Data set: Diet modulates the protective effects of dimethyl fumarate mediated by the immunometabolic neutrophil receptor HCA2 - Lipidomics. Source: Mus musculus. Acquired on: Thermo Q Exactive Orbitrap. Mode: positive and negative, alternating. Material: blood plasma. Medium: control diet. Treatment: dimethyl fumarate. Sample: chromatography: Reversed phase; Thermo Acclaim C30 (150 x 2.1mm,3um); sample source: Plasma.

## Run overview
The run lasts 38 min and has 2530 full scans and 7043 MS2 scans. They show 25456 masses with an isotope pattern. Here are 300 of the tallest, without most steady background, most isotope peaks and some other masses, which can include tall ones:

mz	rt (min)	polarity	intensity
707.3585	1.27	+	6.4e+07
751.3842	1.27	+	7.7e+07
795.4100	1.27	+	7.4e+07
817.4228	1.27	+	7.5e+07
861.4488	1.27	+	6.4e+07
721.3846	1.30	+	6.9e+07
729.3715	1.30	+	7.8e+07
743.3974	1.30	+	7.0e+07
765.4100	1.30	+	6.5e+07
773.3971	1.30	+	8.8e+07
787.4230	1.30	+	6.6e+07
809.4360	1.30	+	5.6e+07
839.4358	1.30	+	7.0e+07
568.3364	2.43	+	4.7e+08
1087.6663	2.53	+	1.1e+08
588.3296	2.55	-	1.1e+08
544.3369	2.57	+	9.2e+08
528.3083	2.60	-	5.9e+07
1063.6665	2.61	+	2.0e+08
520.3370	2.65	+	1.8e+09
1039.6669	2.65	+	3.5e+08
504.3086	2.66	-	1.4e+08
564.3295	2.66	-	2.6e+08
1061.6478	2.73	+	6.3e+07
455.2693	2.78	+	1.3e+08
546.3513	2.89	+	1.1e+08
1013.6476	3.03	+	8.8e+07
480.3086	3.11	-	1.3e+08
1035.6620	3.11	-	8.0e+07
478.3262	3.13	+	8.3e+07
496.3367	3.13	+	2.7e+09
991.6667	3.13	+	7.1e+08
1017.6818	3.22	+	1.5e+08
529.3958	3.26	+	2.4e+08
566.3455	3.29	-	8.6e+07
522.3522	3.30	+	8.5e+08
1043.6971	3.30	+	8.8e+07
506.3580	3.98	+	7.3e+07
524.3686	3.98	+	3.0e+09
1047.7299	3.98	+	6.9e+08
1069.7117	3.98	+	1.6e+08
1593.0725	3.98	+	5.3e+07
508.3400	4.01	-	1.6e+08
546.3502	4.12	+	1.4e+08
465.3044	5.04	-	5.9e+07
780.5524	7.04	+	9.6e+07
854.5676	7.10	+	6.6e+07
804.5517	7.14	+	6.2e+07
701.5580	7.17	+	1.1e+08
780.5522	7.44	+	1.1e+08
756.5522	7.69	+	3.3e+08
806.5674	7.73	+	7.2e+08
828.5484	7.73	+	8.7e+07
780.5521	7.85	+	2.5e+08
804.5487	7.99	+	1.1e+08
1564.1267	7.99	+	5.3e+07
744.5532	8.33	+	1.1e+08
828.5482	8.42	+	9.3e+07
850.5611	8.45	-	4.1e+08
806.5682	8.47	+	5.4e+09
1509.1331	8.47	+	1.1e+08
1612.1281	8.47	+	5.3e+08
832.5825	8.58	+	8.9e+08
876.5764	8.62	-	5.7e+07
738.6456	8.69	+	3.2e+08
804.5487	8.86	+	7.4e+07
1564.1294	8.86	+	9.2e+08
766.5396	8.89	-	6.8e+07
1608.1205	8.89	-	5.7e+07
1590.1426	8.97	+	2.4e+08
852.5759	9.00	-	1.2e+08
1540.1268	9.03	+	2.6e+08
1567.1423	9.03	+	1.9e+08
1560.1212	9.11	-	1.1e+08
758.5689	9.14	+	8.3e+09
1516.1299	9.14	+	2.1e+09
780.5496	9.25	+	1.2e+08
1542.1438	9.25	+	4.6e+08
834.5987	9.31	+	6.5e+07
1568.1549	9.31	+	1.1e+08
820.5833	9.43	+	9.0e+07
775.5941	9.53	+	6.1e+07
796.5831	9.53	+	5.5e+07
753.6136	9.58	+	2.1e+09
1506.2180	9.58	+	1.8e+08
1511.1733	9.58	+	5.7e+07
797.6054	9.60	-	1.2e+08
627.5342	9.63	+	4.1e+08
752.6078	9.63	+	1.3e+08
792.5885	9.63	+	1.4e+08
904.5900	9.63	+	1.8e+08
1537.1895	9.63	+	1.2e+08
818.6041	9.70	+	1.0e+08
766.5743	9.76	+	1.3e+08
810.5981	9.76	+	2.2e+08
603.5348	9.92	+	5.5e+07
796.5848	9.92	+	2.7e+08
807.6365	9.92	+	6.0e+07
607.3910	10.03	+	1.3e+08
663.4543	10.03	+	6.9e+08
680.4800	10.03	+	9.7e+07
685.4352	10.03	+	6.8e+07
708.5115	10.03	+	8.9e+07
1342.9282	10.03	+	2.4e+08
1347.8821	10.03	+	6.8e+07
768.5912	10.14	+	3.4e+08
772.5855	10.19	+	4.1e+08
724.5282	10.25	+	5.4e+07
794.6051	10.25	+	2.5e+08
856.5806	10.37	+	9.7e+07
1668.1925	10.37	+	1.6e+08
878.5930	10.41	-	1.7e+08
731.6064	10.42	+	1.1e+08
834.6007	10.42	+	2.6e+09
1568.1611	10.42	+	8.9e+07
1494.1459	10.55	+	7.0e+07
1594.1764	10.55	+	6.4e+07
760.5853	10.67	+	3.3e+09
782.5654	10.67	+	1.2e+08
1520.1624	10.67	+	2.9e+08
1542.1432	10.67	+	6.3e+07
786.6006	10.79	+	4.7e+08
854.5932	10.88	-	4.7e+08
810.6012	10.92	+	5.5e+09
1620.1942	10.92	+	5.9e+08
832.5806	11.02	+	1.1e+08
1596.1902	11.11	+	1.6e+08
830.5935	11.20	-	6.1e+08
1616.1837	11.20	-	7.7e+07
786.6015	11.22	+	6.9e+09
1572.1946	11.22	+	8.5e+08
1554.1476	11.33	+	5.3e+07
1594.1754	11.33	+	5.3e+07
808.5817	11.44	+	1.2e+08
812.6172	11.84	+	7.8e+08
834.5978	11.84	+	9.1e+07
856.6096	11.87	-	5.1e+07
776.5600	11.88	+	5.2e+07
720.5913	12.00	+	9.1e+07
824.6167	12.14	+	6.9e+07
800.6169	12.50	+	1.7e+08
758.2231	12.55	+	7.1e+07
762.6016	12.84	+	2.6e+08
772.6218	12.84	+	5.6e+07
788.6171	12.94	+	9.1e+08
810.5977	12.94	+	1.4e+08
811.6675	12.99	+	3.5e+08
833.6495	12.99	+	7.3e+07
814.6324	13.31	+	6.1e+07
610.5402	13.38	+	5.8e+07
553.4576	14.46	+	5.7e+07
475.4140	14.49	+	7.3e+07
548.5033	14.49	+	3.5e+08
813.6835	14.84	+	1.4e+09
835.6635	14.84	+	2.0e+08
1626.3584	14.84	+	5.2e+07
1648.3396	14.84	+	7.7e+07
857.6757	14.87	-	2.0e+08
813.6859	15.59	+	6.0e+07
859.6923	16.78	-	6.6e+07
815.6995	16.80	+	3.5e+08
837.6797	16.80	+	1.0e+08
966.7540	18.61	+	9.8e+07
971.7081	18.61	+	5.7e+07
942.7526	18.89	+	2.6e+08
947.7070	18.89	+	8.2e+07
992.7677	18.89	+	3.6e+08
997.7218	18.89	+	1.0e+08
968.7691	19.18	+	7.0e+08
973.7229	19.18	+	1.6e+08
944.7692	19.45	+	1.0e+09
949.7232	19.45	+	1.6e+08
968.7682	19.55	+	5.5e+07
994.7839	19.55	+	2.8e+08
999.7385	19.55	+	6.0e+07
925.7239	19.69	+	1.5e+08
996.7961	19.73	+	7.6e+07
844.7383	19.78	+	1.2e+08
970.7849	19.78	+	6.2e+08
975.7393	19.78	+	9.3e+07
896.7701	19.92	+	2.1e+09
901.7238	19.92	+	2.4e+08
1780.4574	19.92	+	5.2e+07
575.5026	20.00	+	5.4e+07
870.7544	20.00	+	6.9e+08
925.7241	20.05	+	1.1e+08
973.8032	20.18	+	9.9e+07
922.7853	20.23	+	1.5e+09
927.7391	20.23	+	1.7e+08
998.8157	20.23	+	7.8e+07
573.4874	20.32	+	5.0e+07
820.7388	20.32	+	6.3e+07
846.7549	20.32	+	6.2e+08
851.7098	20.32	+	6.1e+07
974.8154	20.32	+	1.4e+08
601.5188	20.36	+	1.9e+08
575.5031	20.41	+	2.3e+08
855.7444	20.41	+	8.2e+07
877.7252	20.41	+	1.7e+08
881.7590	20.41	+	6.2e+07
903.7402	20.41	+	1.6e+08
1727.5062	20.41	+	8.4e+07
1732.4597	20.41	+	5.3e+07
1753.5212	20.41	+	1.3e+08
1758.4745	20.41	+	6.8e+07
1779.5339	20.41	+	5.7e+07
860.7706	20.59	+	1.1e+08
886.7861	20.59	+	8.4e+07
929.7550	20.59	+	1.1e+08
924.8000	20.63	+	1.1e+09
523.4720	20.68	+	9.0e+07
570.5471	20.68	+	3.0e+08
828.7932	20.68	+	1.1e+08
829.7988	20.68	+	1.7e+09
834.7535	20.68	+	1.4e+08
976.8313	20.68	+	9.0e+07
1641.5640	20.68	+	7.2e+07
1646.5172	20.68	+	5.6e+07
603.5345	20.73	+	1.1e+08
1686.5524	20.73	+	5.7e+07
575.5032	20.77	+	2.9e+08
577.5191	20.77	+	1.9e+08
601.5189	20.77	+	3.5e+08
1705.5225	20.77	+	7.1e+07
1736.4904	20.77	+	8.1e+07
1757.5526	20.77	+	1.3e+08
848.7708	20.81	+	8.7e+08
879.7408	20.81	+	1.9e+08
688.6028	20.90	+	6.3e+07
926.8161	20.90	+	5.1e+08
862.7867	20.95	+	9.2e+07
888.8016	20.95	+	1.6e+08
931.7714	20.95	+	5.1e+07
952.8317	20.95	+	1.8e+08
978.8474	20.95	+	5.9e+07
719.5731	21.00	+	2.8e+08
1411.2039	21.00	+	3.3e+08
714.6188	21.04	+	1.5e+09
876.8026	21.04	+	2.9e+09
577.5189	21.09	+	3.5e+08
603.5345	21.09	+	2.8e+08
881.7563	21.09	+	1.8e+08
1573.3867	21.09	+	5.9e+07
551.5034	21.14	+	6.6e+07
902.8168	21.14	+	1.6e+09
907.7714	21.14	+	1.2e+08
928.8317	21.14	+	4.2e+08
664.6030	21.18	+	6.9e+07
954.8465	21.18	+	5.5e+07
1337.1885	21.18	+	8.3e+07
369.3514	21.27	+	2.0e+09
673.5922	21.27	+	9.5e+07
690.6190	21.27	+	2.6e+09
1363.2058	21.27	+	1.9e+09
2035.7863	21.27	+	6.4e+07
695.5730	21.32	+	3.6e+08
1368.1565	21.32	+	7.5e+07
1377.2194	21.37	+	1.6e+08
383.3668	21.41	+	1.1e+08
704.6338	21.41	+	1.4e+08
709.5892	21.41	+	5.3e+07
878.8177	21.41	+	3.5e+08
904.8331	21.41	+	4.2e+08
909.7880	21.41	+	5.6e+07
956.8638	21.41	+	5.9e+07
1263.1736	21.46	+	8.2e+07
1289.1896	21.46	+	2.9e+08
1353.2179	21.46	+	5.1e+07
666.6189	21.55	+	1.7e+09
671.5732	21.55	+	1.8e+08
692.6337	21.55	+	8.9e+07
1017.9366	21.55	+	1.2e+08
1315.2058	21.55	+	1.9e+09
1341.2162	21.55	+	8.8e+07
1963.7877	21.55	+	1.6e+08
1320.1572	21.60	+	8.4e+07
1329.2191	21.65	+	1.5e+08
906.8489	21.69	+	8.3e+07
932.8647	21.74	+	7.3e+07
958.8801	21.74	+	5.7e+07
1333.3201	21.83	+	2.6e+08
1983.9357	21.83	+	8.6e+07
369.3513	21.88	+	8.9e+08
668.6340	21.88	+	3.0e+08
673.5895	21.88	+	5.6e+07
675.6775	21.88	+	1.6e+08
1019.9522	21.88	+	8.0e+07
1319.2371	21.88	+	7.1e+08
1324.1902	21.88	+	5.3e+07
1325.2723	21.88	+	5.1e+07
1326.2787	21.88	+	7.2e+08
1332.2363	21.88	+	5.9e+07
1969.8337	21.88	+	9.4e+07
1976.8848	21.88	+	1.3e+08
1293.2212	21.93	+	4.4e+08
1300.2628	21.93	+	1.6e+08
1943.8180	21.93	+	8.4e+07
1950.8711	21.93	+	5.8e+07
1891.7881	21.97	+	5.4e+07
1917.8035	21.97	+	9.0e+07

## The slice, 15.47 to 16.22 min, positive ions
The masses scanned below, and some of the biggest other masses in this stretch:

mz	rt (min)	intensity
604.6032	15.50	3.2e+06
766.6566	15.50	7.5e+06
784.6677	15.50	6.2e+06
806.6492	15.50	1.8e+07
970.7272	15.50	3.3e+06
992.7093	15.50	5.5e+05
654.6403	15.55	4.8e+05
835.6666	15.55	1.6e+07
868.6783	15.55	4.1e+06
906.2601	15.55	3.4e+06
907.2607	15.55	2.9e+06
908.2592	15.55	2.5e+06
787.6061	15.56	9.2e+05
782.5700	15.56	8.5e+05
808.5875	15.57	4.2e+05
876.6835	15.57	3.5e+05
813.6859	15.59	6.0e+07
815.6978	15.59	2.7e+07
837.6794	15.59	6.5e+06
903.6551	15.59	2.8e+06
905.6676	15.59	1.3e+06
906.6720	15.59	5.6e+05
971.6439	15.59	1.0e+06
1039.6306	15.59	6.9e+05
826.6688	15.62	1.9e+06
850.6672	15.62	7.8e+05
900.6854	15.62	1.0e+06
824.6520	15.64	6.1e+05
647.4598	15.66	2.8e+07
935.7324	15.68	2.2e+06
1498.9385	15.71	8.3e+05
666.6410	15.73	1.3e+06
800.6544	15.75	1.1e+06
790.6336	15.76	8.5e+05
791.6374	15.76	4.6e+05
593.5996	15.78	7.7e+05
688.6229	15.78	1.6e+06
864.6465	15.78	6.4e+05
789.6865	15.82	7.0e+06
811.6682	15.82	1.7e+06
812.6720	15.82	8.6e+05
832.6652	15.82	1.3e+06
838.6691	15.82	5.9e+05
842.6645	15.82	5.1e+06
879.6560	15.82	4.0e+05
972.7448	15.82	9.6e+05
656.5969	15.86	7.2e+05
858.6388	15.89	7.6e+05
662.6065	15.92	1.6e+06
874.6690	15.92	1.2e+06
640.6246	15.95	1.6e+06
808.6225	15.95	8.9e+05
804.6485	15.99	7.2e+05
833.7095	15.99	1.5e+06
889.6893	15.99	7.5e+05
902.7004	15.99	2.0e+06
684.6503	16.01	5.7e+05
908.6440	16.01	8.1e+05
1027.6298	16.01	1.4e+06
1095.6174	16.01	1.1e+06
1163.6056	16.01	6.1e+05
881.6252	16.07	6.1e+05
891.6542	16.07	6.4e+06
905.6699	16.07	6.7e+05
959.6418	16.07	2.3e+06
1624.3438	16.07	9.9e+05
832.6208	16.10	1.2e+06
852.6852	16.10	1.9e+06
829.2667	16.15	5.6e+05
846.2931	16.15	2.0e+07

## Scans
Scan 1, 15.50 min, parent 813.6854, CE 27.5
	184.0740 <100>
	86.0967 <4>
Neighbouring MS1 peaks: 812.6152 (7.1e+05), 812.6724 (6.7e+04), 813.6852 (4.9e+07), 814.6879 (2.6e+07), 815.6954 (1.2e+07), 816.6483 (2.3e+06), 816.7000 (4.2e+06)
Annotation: Likely formula C47H93N2O6P ([M+H]+, ion C47H94N2O6P+). Estimated probability 0.99.
Assigned peaks:
  m/z 184.0740 C5H15NO4P+

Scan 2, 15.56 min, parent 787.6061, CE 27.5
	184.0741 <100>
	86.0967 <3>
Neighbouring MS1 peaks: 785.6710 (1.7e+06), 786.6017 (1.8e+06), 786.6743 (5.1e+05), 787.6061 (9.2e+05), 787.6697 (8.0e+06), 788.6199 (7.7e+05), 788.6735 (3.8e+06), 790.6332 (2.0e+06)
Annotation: The ion is C44H85NO8P+. Estimated probability 0.98. Class: Glycerophospholipids. The selected precursor is its M+1 isotope peak. The spectrum may be mixed.

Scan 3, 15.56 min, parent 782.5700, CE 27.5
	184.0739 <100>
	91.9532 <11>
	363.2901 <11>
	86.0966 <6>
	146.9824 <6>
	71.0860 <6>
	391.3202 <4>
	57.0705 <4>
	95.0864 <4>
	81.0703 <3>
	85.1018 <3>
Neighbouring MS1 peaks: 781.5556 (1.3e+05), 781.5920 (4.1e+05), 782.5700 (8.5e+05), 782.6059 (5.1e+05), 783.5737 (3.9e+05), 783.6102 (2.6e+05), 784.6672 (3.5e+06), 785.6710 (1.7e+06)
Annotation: Likely formula C44H80NO8P ([M+H]+, ion C44H81NO8P+). Estimated probability 0.84. Class: Glycerophospholipids.
Assigned peaks:
  m/z 71.0860 C5H11+
  m/z 86.0966 C5H12N+
  m/z 184.0739 C5H15NO4P+
  m/z 363.2901 C23H39O3+
  m/z 391.3202 C25H43O3+

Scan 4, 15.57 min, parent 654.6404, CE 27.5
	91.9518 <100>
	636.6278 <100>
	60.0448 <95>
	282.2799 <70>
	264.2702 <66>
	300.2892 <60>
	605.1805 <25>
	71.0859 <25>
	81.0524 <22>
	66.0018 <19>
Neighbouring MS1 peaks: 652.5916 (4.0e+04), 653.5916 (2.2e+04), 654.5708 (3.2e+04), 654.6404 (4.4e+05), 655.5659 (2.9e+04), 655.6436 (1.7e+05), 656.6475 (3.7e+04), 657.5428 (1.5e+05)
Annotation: The ion is C41H84NO4+. Estimated probability 0.99.
Assigned peaks:
  m/z 60.0448 C2H6NO+
  m/z 71.0859 C5H11+
  m/z 264.2702 C18H34N+
  m/z 282.2799 C18H36NO+
  m/z 300.2892 C18H38NO2+
  m/z 636.6278 C41H82NO3+ loss of H2O

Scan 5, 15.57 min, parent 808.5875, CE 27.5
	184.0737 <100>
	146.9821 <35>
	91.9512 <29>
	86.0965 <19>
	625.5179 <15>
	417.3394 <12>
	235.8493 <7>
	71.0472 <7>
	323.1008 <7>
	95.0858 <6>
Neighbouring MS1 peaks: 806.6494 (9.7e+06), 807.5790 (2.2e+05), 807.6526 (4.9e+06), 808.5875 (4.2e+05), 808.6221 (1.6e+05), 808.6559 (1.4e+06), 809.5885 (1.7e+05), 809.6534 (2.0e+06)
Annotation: Likely formula C46H82NO8P ([M+H]+, ion C46H83NO8P+). Estimated probability 0.90. Class: Glycerophospholipids. This scan alone may not settle the call. The spectrum may be mixed.
Assigned peaks:
  m/z 86.0965 C5H12N+
  m/z 95.0858 C7H11+
  m/z 184.0737 C5H15NO4P+
  m/z 417.3394 C27H45O3+

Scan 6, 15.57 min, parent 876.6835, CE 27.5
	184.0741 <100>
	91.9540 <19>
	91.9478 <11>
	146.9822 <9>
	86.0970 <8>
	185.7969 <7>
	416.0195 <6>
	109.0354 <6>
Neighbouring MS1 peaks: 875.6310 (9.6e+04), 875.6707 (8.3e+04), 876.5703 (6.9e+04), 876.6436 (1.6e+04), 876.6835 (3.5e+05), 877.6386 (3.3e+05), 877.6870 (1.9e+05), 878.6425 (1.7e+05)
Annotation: Likely formula C52H94NO7P ([M+H]+, ion C52H95NO7P+). Estimated probability 0.91. Class: Glycerophospholipids.
Assigned peaks:
  m/z 86.0970 C5H12N+
  m/z 184.0741 C5H15NO4P+

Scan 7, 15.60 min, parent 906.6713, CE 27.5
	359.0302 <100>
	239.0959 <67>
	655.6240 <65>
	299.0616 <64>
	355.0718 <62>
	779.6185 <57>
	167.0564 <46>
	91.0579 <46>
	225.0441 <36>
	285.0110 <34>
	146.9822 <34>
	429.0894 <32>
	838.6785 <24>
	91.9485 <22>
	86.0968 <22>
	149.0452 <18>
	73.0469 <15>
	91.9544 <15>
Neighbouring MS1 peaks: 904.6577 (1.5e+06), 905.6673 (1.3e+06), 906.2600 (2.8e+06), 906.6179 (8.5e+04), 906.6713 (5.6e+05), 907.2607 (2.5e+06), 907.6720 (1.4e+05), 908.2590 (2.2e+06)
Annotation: Likely siloxane background ion. Estimated probability 0.95. The spectrum may be mixed.

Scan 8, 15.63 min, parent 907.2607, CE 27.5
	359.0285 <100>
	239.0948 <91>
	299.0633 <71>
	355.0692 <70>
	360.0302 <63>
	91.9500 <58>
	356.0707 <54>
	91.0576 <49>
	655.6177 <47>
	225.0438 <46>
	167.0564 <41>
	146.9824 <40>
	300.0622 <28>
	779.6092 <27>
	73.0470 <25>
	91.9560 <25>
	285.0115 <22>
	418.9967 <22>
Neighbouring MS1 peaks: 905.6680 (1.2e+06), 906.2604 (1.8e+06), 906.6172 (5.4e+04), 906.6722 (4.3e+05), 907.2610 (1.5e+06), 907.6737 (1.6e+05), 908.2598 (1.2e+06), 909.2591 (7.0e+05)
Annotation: Likely siloxane background ion. Estimated probability 0.95.

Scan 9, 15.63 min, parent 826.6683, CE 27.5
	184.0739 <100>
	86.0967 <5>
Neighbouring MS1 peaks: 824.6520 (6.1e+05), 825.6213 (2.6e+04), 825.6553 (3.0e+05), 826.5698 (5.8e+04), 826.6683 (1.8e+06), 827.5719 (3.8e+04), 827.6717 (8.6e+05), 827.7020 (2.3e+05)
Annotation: Level 3: PC O-40:3 | C48H92NO7P | [M+H]+.
Assigned peaks:
  m/z 86.0967 C5H12N+
  m/z 184.0739 C5H15NO4P+

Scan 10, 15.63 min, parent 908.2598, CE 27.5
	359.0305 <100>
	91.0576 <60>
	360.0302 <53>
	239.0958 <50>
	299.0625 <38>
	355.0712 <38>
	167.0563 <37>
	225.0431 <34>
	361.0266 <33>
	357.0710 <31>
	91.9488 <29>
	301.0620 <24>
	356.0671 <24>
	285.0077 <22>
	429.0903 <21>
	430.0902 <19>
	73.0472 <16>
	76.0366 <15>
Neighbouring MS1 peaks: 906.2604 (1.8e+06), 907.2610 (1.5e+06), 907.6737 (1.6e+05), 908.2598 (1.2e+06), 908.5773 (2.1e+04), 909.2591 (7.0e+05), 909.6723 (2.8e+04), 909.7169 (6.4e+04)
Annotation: Likely siloxane background ion. Estimated probability 0.95.

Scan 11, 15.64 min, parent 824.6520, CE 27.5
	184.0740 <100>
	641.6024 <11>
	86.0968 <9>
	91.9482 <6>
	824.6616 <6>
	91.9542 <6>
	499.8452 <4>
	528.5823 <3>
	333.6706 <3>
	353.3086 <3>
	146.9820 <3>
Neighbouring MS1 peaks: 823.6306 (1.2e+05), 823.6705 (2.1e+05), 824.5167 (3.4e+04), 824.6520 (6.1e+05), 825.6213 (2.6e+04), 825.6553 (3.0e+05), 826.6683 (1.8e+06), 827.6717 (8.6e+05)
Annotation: Likely the lipid PC O-40:4 (C48H90NO7P, [M+H]+). Estimated probability 0.90.
Assigned peaks:
  m/z 86.0968 C5H12N+
  m/z 184.0740 C5H15NO4P+
  m/z 824.6616 C48H91NO7P+ precursor

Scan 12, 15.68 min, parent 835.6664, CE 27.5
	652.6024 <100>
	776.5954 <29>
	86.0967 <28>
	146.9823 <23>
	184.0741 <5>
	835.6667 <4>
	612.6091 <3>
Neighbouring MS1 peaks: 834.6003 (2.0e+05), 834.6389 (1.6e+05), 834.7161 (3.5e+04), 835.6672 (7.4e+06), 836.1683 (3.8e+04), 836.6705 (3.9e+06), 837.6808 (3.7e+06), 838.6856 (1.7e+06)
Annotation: Comes out with scan 1, and the two masses fit one molecule, C47H93N2O6P, as [M+H]+ there and [M+Na]+ here. [M+Na]+ of SM 42:2;O2, C47H93N2O6P. Estimated probability 0.96.
Assigned peaks:
  m/z 86.0967 C5H12N+
  m/z 146.9823 C2H5NaO4P+
  m/z 776.5954 C44H84NNaO6P+ loss of C3H9N
  m/z 835.6667 C47H93N2NaO6P+ precursor

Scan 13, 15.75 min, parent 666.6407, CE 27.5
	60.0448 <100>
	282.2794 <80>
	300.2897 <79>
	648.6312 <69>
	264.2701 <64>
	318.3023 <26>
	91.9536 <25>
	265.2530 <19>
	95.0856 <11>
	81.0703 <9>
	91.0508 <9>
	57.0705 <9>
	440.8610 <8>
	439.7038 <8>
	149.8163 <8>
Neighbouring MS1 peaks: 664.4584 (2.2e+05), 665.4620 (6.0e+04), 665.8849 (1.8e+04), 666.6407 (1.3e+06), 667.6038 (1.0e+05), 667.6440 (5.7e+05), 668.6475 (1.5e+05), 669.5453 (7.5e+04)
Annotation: Likely formula C42H83NO4 ([M+H]+, ion C42H84NO4+). Estimated probability 0.97.
Assigned peaks:
  m/z 57.0705 C4H9+
  m/z 60.0448 C2H6NO+
  m/z 81.0703 C6H9+
  m/z 95.0856 C7H11+
  m/z 264.2701 C18H34N+
  m/z 265.2530 C18H33O+
  m/z 282.2794 C18H36NO+
  m/z 300.2897 C18H38NO2+
  m/z 318.3023 C18H40NO3+
  m/z 648.6312 C42H82NO3+ loss of H2O

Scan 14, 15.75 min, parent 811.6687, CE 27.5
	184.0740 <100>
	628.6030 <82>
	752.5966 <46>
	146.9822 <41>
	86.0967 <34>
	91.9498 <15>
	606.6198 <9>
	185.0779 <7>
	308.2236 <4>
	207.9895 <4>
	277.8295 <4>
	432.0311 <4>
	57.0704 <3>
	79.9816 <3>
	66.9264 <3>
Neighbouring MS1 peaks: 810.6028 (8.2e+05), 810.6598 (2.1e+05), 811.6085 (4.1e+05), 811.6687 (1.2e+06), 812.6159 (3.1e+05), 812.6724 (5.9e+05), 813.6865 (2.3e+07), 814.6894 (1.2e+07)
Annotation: Ion formula probably C45H93N2NaO6P+. Estimated probability 0.87. Class: Sphingolipids. Another ion of the same compound would help confirm this.
Assigned peaks:
  m/z 86.0967 C5H12N+
  m/z 146.9822 C2H5NaO4P+
  m/z 308.2236 C18H30NO3+
  m/z 606.6198 C40H80NO2+
  m/z 752.5966 C42H84NNaO6P+ loss of C3H9N

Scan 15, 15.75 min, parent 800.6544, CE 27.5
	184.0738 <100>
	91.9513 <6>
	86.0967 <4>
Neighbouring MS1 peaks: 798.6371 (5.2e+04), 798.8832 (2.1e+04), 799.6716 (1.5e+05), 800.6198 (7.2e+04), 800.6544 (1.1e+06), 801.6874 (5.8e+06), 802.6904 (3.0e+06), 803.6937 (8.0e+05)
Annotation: Level 3: PC O-38:2 | C46H90NO7P | [M+H]+. Sum composition; the individual chains are not resolved.
Assigned peaks:
  m/z 86.0967 C5H12N+
  m/z 184.0738 C5H15NO4P+

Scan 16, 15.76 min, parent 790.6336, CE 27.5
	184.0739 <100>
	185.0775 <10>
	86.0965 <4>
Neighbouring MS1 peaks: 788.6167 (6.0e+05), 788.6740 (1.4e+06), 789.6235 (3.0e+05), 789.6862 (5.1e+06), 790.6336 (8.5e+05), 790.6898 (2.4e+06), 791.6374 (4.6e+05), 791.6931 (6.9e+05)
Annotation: The ion is C44H89NO8P+. Estimated probability 1.00.
Assigned peaks:
  m/z 184.0739 C5H15NO4P+

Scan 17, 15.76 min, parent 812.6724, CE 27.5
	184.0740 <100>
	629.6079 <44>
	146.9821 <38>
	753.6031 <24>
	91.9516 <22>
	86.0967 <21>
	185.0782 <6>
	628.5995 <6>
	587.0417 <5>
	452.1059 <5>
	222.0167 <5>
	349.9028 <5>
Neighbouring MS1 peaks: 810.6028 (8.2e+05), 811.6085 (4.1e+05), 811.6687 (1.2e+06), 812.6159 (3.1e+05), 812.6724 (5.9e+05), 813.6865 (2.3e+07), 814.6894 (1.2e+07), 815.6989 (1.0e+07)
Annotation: Precursor loses C3H9N to 753.6031. Low-mass fragments fit 86.0967 C5H12N+.

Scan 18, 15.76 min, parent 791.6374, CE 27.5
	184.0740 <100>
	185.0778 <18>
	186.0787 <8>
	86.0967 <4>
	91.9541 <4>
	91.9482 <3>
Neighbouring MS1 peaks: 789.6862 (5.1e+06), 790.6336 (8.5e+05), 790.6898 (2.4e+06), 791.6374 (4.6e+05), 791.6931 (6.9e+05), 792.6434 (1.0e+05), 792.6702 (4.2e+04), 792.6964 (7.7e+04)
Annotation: The ion is C44H89NO8P+. Estimated probability 0.95. Class: Glycerophospholipids. The selected precursor is its M+1 isotope peak. The spectrum may be mixed.

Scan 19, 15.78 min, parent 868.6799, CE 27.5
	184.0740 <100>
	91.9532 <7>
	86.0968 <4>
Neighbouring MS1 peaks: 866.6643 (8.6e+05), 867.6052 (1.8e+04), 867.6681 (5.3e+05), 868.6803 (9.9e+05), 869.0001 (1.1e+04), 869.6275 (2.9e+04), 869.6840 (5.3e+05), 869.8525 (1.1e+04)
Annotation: Lipid: PC 42:3 (C50H94NO8P, [M+H]+).
Assigned peaks:
  m/z 184.0740 C5H15NO4P+

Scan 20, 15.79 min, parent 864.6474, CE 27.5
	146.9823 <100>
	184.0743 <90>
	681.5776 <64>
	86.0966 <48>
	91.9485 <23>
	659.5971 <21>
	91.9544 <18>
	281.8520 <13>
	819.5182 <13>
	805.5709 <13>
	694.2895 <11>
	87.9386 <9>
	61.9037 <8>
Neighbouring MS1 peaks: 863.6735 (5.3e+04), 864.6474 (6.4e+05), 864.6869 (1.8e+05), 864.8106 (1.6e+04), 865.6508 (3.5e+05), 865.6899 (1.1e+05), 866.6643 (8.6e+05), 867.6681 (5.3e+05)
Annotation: Ion formula probably C48H92NNaO8P+. Estimated probability 0.87. Class: Glycerophospholipids.
Assigned peaks:
  m/z 86.0966 C5H12N+
  m/z 146.9823 C2H5NaO4P+
  m/z 805.5709 C45H83NaO8P+ loss of C3H9N

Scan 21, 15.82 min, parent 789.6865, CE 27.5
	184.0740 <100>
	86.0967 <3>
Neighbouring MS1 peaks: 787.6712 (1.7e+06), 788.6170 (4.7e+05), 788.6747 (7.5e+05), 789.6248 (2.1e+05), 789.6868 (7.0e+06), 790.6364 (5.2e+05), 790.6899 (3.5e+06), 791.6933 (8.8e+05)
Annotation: Likely formula C45H93N2O6P ([M+H]+, ion C45H94N2O6P+). Estimated probability 0.92. Class: Sphingolipids.
Assigned peaks:
  m/z 184.0740 C5H15NO4P+

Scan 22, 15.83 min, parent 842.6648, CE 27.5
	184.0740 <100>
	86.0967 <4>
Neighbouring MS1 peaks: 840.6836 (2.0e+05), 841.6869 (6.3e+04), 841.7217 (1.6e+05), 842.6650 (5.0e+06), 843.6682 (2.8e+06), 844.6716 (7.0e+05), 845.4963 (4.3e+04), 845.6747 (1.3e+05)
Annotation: Likely formula C48H92NO8P ([M+H]+, ion C48H93NO8P+). Estimated probability 0.99.
Assigned peaks:
  m/z 184.0740 C5H15NO4P+

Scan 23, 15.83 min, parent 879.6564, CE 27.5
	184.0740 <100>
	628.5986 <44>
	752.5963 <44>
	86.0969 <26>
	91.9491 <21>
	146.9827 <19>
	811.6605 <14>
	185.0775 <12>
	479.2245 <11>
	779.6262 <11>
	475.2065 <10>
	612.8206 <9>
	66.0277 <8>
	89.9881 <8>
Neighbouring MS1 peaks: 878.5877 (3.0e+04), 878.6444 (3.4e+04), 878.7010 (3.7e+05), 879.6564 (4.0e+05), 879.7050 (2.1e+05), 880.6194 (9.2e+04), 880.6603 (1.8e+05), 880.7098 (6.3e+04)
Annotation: [M+NH4]+ of PC 42:6, C50H88NO8P. Estimated probability 1.00.
Assigned peaks:
  m/z 86.0969 C5H12N+
  m/z 184.0740 C5H15NO4P+
  m/z 752.5963 C44H83NO6P+

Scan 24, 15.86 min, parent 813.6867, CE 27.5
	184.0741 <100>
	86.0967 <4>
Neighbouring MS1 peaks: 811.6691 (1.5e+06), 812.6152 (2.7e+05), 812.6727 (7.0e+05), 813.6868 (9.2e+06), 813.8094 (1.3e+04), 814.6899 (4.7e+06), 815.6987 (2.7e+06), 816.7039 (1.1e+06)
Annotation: Appears at about the same time as scan 12, and the two masses fit one molecule, C47H93N2O6P, as [M+Na]+ there and [M+H]+ here. That would make the ion C47H94N2O6P+.
Assigned peaks:
  m/z 86.0967 C5H12N+
  m/z 184.0741 C5H15NO4P+

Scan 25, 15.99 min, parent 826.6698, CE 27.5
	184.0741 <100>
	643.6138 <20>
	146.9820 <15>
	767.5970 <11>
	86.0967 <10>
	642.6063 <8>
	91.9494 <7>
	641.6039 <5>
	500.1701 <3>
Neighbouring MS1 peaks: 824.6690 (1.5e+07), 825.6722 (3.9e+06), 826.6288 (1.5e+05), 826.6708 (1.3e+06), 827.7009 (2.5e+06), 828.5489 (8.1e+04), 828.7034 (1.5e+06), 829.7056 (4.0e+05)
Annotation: Likely formula C48H92NO7P ([M+H]+, ion C48H93NO7P+). This scan alone may not settle the call. Estimated probability 0.76.
Assigned peaks:
  m/z 86.0967 C5H12N+
  m/z 184.0741 C5H15NO4P+
  m/z 767.5970 C45H84O7P+ loss of C3H9N

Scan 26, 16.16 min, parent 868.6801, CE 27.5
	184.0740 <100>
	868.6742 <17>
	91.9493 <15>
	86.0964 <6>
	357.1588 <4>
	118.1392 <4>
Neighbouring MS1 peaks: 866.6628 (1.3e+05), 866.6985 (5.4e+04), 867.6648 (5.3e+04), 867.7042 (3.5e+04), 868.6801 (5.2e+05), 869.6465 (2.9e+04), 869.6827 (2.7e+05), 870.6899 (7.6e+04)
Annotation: PC 42:3, C50H94NO8P, [M+H]+; phosphatidylcholine by its class-specific fragments. Sum composition; the individual chains are not resolved.
Assigned peaks:
  m/z 86.0964 C5H12N+
  m/z 184.0740 C5H15NO4P+
  m/z 868.6742 C50H95NO8P+ precursor

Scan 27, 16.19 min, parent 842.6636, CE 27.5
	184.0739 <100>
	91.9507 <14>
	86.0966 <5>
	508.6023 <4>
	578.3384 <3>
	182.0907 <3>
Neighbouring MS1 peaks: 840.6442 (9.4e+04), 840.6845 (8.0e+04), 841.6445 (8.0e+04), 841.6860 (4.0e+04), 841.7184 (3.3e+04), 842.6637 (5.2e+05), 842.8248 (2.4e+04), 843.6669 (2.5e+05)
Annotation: phosphatidylcholine; PC 40:2; C48H92NO8P; [M+H]+. Only the total of carbons and double bonds is known.
Assigned peaks:
  m/z 86.0966 C5H12N+
  m/z 184.0739 C5H15NO4P+

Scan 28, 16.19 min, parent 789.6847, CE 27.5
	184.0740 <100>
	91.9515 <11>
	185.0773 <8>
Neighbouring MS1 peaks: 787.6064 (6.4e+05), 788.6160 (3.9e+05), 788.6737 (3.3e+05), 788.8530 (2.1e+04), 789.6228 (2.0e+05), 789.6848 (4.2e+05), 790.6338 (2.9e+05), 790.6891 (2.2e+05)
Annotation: Level 3: SM 40:0;O2 | C45H93N2O6P | [M+H]+. Sum composition; the individual chains are not resolved.
Assigned peaks:
  m/z 184.0740 C5H15NO4P+

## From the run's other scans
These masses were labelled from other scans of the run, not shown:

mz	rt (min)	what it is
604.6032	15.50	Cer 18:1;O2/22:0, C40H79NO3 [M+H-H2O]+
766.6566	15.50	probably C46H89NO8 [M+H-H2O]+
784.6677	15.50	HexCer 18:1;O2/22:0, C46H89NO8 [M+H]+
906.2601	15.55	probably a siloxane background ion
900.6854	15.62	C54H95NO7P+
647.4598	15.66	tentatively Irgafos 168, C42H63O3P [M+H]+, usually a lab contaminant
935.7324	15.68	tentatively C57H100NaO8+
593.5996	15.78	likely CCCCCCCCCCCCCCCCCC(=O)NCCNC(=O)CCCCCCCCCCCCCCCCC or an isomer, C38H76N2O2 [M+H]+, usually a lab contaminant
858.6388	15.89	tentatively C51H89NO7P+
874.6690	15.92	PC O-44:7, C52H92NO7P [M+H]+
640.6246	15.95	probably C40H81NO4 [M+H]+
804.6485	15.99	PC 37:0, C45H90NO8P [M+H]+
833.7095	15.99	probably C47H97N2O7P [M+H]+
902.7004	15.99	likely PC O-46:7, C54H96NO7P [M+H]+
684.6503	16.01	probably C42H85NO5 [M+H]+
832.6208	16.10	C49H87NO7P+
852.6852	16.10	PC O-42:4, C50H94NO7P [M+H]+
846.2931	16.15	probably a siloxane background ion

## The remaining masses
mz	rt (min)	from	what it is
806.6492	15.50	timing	probably [M+Na]+ of the molecule that gives 784.6677 (HexCer 18:1;O2/22:0)
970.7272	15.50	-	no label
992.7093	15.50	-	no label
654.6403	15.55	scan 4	C41H84NO4+
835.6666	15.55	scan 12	SM 42:2;O2, C47H93N2O6P [M+Na]+
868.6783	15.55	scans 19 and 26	PC 42:3, C50H94NO8P [M+H]+
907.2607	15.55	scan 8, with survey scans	probably an isotope peak of 906.2601
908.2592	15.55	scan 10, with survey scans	probably an isotope peak of 906.2601
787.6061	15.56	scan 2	perhaps an isotope peak of C44H85NO8P+
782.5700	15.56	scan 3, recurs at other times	probably C44H80NO8P [M+H]+ (perhaps background, or a peak's tail)
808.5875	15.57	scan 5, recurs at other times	probably C46H82NO8P [M+H]+ (the spectrum may be mixed) (perhaps background, or a peak's tail)
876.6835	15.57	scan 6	probably C52H94NO7P [M+H]+
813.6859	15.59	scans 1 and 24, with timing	probably [M+H]+ of the molecule that gives 835.6666 (SM 42:2;O2)
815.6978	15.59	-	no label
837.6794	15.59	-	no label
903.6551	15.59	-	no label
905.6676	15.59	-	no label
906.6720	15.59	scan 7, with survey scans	probably an isotope peak of 905.6676
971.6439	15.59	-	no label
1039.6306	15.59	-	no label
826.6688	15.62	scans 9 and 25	PC O-40:3, C48H92NO7P [M+H]+
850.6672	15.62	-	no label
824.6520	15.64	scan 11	likely PC O-40:4, C48H90NO7P [M+H]+
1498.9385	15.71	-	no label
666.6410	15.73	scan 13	probably C42H83NO4 [M+H]+
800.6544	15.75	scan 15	PC O-38:2, C46H90NO7P [M+H]+
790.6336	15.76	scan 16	C44H89NO8P+
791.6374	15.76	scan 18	perhaps an isotope peak of C44H89NO8P+
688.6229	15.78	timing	probably [M+Na]+ of the molecule that gives 666.6410 (C42H83NO4)
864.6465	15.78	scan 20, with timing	probably [M+Na]+ of the molecule that gives 842.6645 (PC 40:2)
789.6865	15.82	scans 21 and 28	SM 40:0;O2, C45H93N2O6P [M+H]+
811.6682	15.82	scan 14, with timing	probably [M+Na]+ of the molecule that gives 789.6865 (SM 40:0;O2)
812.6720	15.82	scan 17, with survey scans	probably an isotope peak of 811.6682
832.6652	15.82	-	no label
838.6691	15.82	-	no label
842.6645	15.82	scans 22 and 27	PC 40:2, C48H92NO8P [M+H]+
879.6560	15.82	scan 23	PC 42:6, C50H88NO8P [M+NH4]+
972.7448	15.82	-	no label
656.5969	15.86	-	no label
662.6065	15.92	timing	probably [M+Na]+ of the molecule that gives 640.6246 (C40H81NO4)
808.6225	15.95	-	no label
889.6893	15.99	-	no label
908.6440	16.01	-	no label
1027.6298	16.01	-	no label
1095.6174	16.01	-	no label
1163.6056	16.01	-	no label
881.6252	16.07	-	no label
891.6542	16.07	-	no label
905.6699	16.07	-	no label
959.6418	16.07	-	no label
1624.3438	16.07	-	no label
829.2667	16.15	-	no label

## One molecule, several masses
- At 15.50 min, 2 masses probably come from one molecule, HexCer 18:1;O2/22:0 (C46H89NO8): 784.6677 [M+H]+ and 806.6492 [M+Na]+.
- At 15.55 min, 2 masses probably come from one molecule, SM 42:2;O2 (C47H93N2O6P): 835.6666 [M+Na]+ and 813.6859 [M+H]+.
- At 15.73 min, 2 masses probably come from one molecule, C42H83NO4: 666.6410 [M+H]+ and 688.6229 [M+Na]+.
- At 15.82 min, 2 masses probably come from one molecule, SM 40:0;O2 (C45H93N2O6P): 789.6865 [M+H]+ and 811.6682 [M+Na]+.
- At 15.82 min, 2 masses probably come from one molecule, PC 40:2 (C48H92NO8P): 842.6645 [M+H]+ and 864.6465 [M+Na]+.
- At 15.95 min, 2 masses probably come from one molecule, C40H81NO4: 640.6246 [M+H]+ and 662.6065 [M+Na]+.